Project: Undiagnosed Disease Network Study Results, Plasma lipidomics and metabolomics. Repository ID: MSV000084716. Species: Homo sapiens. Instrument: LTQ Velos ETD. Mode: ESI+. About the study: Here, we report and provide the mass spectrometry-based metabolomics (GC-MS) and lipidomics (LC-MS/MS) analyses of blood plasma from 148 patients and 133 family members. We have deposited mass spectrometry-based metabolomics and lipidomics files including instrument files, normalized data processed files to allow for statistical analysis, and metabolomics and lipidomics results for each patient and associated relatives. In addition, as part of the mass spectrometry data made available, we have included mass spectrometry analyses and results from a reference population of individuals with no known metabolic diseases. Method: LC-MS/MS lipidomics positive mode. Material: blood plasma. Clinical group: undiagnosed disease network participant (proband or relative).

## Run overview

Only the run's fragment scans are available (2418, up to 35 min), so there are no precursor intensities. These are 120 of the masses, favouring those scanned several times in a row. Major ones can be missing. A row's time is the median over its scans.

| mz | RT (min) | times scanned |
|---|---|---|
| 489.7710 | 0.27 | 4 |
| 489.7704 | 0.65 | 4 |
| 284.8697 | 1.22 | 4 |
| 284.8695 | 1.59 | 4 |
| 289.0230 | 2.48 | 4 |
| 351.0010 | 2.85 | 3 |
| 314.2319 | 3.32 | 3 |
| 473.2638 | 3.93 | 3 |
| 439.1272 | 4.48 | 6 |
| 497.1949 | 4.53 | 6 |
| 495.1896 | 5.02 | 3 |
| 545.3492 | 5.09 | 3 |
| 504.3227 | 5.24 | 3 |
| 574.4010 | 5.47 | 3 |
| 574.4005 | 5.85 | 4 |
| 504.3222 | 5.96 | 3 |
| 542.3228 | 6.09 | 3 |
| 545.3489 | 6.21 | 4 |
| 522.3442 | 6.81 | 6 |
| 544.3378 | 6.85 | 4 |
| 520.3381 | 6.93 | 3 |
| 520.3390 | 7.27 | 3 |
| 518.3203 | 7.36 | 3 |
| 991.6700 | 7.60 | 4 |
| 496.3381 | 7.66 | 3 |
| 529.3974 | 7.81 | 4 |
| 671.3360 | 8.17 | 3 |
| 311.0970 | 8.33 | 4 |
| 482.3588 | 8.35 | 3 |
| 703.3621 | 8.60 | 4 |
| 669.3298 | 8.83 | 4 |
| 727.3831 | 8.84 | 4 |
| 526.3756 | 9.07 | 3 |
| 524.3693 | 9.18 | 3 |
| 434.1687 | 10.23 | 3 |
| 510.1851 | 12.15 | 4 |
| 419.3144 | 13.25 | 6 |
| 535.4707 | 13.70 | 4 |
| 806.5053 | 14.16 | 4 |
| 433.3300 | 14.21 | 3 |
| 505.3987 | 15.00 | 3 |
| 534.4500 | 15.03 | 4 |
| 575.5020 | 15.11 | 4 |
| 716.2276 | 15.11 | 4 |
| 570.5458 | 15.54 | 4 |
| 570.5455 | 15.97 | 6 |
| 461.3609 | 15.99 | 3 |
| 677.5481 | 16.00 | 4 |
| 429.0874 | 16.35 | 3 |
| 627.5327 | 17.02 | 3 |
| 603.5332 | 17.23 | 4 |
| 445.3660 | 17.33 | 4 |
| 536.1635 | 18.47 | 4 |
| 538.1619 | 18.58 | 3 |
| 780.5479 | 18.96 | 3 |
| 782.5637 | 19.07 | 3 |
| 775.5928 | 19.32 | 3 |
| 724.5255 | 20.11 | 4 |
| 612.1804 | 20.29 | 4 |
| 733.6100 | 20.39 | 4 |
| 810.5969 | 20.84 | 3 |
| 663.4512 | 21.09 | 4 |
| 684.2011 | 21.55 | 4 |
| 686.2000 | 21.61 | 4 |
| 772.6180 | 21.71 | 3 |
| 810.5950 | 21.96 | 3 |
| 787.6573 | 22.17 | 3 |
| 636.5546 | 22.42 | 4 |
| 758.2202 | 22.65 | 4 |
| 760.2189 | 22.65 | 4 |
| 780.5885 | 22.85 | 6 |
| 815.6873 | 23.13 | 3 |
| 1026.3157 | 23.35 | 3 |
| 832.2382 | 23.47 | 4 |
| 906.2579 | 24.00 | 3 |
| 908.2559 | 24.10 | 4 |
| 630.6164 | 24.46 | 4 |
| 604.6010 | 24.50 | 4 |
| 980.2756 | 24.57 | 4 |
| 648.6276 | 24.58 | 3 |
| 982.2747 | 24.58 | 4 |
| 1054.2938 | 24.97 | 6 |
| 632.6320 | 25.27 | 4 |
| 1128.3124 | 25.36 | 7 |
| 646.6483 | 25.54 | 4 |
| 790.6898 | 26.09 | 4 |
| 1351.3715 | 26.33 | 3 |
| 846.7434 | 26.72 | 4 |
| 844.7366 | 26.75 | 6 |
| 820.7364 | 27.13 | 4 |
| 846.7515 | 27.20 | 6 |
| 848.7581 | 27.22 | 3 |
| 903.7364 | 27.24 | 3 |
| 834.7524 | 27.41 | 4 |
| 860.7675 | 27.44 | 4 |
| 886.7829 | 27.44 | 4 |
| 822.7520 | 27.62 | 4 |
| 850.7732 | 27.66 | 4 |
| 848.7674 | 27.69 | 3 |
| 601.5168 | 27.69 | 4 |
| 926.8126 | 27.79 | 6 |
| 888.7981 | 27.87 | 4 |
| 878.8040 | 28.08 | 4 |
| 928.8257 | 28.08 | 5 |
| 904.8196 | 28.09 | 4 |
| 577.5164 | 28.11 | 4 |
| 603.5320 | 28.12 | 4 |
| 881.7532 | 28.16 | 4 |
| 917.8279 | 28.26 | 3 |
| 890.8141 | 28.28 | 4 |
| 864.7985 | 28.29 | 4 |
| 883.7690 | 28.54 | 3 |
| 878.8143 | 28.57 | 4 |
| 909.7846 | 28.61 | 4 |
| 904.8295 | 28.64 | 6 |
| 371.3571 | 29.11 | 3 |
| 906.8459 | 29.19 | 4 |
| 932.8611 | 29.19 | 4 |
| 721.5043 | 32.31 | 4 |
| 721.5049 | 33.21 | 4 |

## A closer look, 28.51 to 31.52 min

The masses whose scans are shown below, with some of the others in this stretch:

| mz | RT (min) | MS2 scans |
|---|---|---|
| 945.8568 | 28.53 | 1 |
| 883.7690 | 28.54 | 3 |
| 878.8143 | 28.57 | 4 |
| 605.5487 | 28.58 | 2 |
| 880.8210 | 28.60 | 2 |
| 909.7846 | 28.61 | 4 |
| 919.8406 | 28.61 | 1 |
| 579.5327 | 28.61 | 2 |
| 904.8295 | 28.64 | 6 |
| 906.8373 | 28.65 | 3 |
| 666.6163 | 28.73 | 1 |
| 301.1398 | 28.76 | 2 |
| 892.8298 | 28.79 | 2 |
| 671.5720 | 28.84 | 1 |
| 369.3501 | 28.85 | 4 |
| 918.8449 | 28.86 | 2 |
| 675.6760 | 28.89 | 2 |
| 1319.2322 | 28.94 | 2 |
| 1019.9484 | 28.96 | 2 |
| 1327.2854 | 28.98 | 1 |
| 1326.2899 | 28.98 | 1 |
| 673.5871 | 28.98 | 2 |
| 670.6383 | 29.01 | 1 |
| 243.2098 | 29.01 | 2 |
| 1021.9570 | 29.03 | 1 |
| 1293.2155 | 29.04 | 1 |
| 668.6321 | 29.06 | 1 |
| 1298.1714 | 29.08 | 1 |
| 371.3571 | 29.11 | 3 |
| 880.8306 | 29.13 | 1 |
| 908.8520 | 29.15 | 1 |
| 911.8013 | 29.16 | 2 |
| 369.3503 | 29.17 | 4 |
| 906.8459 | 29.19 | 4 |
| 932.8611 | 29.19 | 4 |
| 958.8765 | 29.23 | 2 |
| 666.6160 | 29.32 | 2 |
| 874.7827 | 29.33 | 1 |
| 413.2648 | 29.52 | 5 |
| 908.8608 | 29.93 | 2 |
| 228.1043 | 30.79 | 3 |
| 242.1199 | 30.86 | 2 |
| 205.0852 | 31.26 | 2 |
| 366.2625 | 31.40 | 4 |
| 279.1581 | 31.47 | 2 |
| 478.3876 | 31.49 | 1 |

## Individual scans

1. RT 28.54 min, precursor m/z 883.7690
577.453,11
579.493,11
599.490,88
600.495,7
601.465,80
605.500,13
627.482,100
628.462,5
Tentative composition C55H104NaO6+. A better scan would help confirm this. Much of the strong signal is not assigned to this ion.

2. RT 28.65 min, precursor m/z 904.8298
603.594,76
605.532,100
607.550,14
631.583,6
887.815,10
Tentative composition C57H110NO6+.

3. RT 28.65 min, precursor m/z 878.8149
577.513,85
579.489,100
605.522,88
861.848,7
Tentative composition C55H108NO6+.

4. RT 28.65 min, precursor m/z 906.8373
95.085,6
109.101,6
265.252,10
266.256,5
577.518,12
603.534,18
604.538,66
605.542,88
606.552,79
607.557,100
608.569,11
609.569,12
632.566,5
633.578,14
Composition C57H110NO6+; not identified further. What was isolated is the M+2 isotope of that ion.

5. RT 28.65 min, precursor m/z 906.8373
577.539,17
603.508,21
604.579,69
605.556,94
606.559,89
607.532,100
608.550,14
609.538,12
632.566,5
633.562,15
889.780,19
Tentative composition C57H110NO6+. What was isolated is the M+2 isotope of that ion.

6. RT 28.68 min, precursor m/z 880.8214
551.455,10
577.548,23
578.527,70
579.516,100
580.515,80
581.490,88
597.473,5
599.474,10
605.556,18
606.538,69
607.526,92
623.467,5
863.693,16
Tentative composition C55H108NO6+. What was isolated is the M+2 isotope of that ion.

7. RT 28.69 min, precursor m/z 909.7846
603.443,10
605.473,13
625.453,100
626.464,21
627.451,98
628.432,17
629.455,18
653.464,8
Composition C57H106NaO6+; not identified further. A better scan would help confirm this. Much of the strong signal is not assigned to this ion.

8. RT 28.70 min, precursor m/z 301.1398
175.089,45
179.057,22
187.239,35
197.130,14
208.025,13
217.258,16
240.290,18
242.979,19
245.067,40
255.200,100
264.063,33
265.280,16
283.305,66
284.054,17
Tentative composition C16H22NaO4+. A better scan would help confirm this.

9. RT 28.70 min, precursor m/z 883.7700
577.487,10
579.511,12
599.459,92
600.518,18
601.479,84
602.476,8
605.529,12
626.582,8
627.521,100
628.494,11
Tentative composition C55H104NaO6+. A better scan would help confirm this.

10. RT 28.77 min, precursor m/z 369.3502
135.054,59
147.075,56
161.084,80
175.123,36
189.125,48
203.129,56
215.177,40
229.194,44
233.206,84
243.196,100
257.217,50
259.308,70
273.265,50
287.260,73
Composition C27H45+; not identified further. A better scan would help confirm this. Much of the strong signal is not assigned to this ion.

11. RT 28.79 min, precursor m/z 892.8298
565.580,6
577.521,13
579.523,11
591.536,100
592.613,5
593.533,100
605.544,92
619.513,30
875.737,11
Composition C56H110NO6+; not identified further.

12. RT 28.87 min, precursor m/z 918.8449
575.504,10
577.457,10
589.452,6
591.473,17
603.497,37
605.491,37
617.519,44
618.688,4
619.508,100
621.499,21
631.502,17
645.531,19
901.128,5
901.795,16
Composition C58H112NO6+; not identified further. A better scan would help confirm this. Much of the strong signal is not assigned to this ion.

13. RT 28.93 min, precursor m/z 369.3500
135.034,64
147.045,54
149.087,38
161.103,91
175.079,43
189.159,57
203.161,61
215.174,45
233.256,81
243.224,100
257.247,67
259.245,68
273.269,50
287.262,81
Composition C27H45+; not identified further. A better scan would help confirm this. Much of the strong signal is not assigned to this ion.

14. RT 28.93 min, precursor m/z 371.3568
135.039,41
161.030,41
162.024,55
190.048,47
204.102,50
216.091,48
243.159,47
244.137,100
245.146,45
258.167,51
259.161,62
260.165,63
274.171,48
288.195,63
Tentative composition C27H45+. What was isolated is the M+2 isotope of that ion.

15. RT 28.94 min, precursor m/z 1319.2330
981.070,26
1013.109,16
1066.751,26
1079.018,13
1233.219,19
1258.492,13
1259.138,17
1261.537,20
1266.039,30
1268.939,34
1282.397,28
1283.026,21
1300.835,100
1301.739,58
Composition C90H160NO4+; not identified further. This ion alone may not settle the call. Much of the strong signal is not assigned to this ion.

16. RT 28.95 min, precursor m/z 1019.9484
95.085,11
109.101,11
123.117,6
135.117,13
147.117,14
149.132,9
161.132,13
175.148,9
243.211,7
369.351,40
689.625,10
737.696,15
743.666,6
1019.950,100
Ion C72H123O2+, likely [M+H]+ of C72H122O2; structure open. A better scan would help confirm this. Estimated probability 0.71.
Chance of each structure for C72H122O2 [M+H]+:
CC(C)CCCC(C)C1CCC2C3CC=C4CC(CCCCCCCCC=CCCCCCCCC(=O)OC5CCC6(C)C(=CCC7C6CCC6(C)C(C(C)CCCC(C)C)CCC76)C5)CCC4(C)C3CCC12C, p=0.25
none of these, p=0.75
Annotated peaks:
m/z 95.085 C7H11+
m/z 109.101 C8H13+
m/z 123.117 C9H15+
m/z 135.117 C10H15+
m/z 147.117 C11H15+
m/z 149.132 C11H17+
m/z 161.132 C12H17+
m/z 175.148 C13H19+
m/z 243.211 C18H27+
m/z 369.351 C27H45+
m/z 689.625 C48H81O2+
m/z 737.696 C54H89+
m/z 743.666 C52H87O2+
m/z 1019.950 C72H123O2+ (precursor)

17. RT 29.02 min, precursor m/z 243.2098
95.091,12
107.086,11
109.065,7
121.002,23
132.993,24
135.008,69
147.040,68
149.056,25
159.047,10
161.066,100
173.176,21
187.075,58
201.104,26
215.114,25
Composition C18H27+; not identified further. A better scan would help confirm this. Much of the strong signal is not assigned to this ion.

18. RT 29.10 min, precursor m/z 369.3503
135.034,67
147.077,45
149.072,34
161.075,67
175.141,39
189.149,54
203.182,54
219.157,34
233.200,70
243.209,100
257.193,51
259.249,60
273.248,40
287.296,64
Tentative composition C27H45+. Much of the strong signal is not assigned to this ion.

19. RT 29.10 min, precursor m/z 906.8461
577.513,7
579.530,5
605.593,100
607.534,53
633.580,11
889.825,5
Tentative composition C57H112NO6+. A better scan would help confirm this.

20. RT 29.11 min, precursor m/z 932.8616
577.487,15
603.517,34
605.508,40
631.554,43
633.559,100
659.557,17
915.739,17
Composition C59H114NO6+; not identified further. Much of the strong signal is not assigned to this ion.

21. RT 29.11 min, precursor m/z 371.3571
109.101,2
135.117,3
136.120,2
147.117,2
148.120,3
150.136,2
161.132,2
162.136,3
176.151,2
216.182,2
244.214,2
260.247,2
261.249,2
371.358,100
Fragments with one fitting formula: 161.132 C12H17+, 147.117 C11H15+, 135.117 C10H15+, 109.101 C8H13+. Formula: undetermined. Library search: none.

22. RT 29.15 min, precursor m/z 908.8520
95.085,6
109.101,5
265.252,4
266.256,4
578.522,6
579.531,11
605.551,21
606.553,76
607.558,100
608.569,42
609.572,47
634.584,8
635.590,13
Tentative composition C57H112NO6+. What was isolated is the M+2 isotope of that ion.

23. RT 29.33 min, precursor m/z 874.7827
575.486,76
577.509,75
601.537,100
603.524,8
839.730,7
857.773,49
Composition C55H104NO6+; not identified further.

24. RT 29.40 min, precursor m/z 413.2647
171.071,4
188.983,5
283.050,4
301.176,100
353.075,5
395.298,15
Tentative composition C24H38NaO4+. Estimated probability 0.71. Class: Phenol esters.
Annotated peaks:
m/z 301.176 C17H26NaO3+

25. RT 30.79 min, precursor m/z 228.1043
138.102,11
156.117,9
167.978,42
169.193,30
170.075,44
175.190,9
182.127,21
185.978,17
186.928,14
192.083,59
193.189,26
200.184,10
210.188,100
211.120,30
Mass differences fit 2 H2O to 192.083. Formula: undetermined. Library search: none.

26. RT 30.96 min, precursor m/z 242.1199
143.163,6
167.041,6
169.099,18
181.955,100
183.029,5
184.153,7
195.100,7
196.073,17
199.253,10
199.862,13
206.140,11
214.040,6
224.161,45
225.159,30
Tentative composition C12H20NO2S+. A better scan would help confirm this. Much of the strong signal is not assigned to this ion.

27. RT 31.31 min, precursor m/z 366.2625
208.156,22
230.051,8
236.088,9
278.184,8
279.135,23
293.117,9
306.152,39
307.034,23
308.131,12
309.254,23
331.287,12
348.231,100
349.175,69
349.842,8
Tentative composition C21H36NO4+. A better scan would help confirm this. Much of the strong signal is not assigned to this ion.

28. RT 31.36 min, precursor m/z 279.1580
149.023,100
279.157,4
Ion C16H23O4+, likely [M+H]+ of C16H22O4; structure open. Estimated probability 0.83. Class: Benzene and substituted derivatives.
Chance of each structure for C16H22O4 [M+H]+:
Dibutyl phthalate, CCCCOC(=O)c1ccccc1C(=O)OCCCC, p=0.27
Diisobutyl phthalate, CC(C)COC(=O)c1ccccc1C(=O)OCC(C)C, p=0.06
Octyl hydrogen phthalate, CCCCCCCCOC(=O)c1ccccc1C(=O)O, p=0.06
none of these, p=0.61
Annotated peaks:
m/z 149.023 C8H5O3+
m/z 279.157 C16H23O4+ (precursor)

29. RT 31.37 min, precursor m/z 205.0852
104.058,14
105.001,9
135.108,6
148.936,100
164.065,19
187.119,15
Tentative composition C12H13O3+. A better scan would help confirm this. Much of the strong signal is not assigned to this ion.

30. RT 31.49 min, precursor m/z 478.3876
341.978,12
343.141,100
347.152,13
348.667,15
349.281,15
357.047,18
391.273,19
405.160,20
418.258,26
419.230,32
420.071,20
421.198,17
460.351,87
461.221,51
Tentative composition C29H52NO4+. A better scan would help confirm this. Much of the strong signal is not assigned to this ion.

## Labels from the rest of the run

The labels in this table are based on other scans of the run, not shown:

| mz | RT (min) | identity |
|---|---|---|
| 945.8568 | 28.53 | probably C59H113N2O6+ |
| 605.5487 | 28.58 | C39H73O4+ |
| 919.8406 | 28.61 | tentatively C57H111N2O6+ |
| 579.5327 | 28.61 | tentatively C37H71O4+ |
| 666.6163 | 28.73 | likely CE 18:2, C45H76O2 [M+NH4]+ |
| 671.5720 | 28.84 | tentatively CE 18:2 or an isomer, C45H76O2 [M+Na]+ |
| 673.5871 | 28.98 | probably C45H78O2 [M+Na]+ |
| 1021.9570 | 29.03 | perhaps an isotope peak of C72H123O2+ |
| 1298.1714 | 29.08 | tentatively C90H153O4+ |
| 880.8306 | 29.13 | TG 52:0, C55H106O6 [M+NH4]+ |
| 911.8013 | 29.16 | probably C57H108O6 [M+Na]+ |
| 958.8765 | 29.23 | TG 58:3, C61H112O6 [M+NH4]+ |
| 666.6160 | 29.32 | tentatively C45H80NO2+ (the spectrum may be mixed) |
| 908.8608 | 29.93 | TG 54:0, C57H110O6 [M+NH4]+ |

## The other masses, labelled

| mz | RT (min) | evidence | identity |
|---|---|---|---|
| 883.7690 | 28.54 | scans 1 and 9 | tentatively C55H104NaO6+ (the spectrum may be mixed) |
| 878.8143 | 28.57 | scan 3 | tentatively C55H108NO6+ |
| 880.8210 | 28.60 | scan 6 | perhaps an isotope peak of C55H108NO6+ |
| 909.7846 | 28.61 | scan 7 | probably C57H106NaO6+ (the spectrum may be mixed) |
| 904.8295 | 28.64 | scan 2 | tentatively C57H110NO6+ |
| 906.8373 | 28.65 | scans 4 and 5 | perhaps an isotope peak of C57H110NO6+ |
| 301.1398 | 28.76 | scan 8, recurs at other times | tentatively C16H22NaO4+ (perhaps background, or a peak's tail) |
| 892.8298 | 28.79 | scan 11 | probably C56H110NO6+ |
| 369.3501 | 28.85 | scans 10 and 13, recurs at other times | probably C27H45+ (the spectrum may be mixed) (perhaps background, or a peak's tail) |
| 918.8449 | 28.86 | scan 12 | probably C58H112NO6+ (the spectrum may be mixed) |
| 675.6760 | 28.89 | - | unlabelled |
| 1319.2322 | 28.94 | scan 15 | probably C90H160NO4+ (the spectrum may be mixed) |
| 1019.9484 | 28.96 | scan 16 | probably C72H122O2 [M+H]+ |
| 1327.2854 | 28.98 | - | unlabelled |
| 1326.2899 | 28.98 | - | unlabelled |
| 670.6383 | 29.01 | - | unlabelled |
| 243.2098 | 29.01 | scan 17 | probably C18H27+ (the spectrum may be mixed) |
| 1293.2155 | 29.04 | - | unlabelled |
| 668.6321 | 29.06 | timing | probably [M+NH4]+ of the molecule that gives 673.5871 (C45H78O2) |
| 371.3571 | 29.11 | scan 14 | perhaps an isotope peak of C27H45+ |
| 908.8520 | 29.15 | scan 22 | perhaps an isotope peak of C57H112NO6+ |
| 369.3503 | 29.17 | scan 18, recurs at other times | tentatively C27H45+ (the spectrum may be mixed) (perhaps background, or a peak's tail) |
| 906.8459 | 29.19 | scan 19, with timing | probably [M+NH4]+ of the molecule that gives 911.8013 (C57H108O6) |
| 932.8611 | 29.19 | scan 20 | probably C59H114NO6+ (the spectrum may be mixed) |
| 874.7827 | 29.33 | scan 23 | probably C55H104NO6+ |
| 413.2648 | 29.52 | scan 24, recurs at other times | tentatively C24H38NaO4+ (perhaps background, or a peak's tail) |
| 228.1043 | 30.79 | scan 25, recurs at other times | unlabelled (perhaps background, or a peak's tail) |
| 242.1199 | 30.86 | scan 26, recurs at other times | tentatively C12H20NO2S+ (the spectrum may be mixed) (perhaps background, or a peak's tail) |
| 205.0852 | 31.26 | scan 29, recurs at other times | tentatively C12H13O3+ (the spectrum may be mixed) (perhaps background, or a peak's tail) |
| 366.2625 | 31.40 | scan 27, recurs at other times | tentatively C21H36NO4+ (the spectrum may be mixed) (perhaps background, or a peak's tail) |
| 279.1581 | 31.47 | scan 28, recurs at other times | probably C16H22O4 [M+H]+ (perhaps background, or a peak's tail) |
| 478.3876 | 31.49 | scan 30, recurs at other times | tentatively C29H52NO4+ (the spectrum may be mixed) (perhaps background, or a peak's tail) |

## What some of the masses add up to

- At 28.98 min, 2 masses probably come from one molecule, C45H78O2: 673.5871 [M+Na]+ and 668.6321 [M+NH4]+.
- At 29.16 min, 2 masses probably come from one molecule, C57H108O6: 911.8013 [M+Na]+ and 906.8459 [M+NH4]+.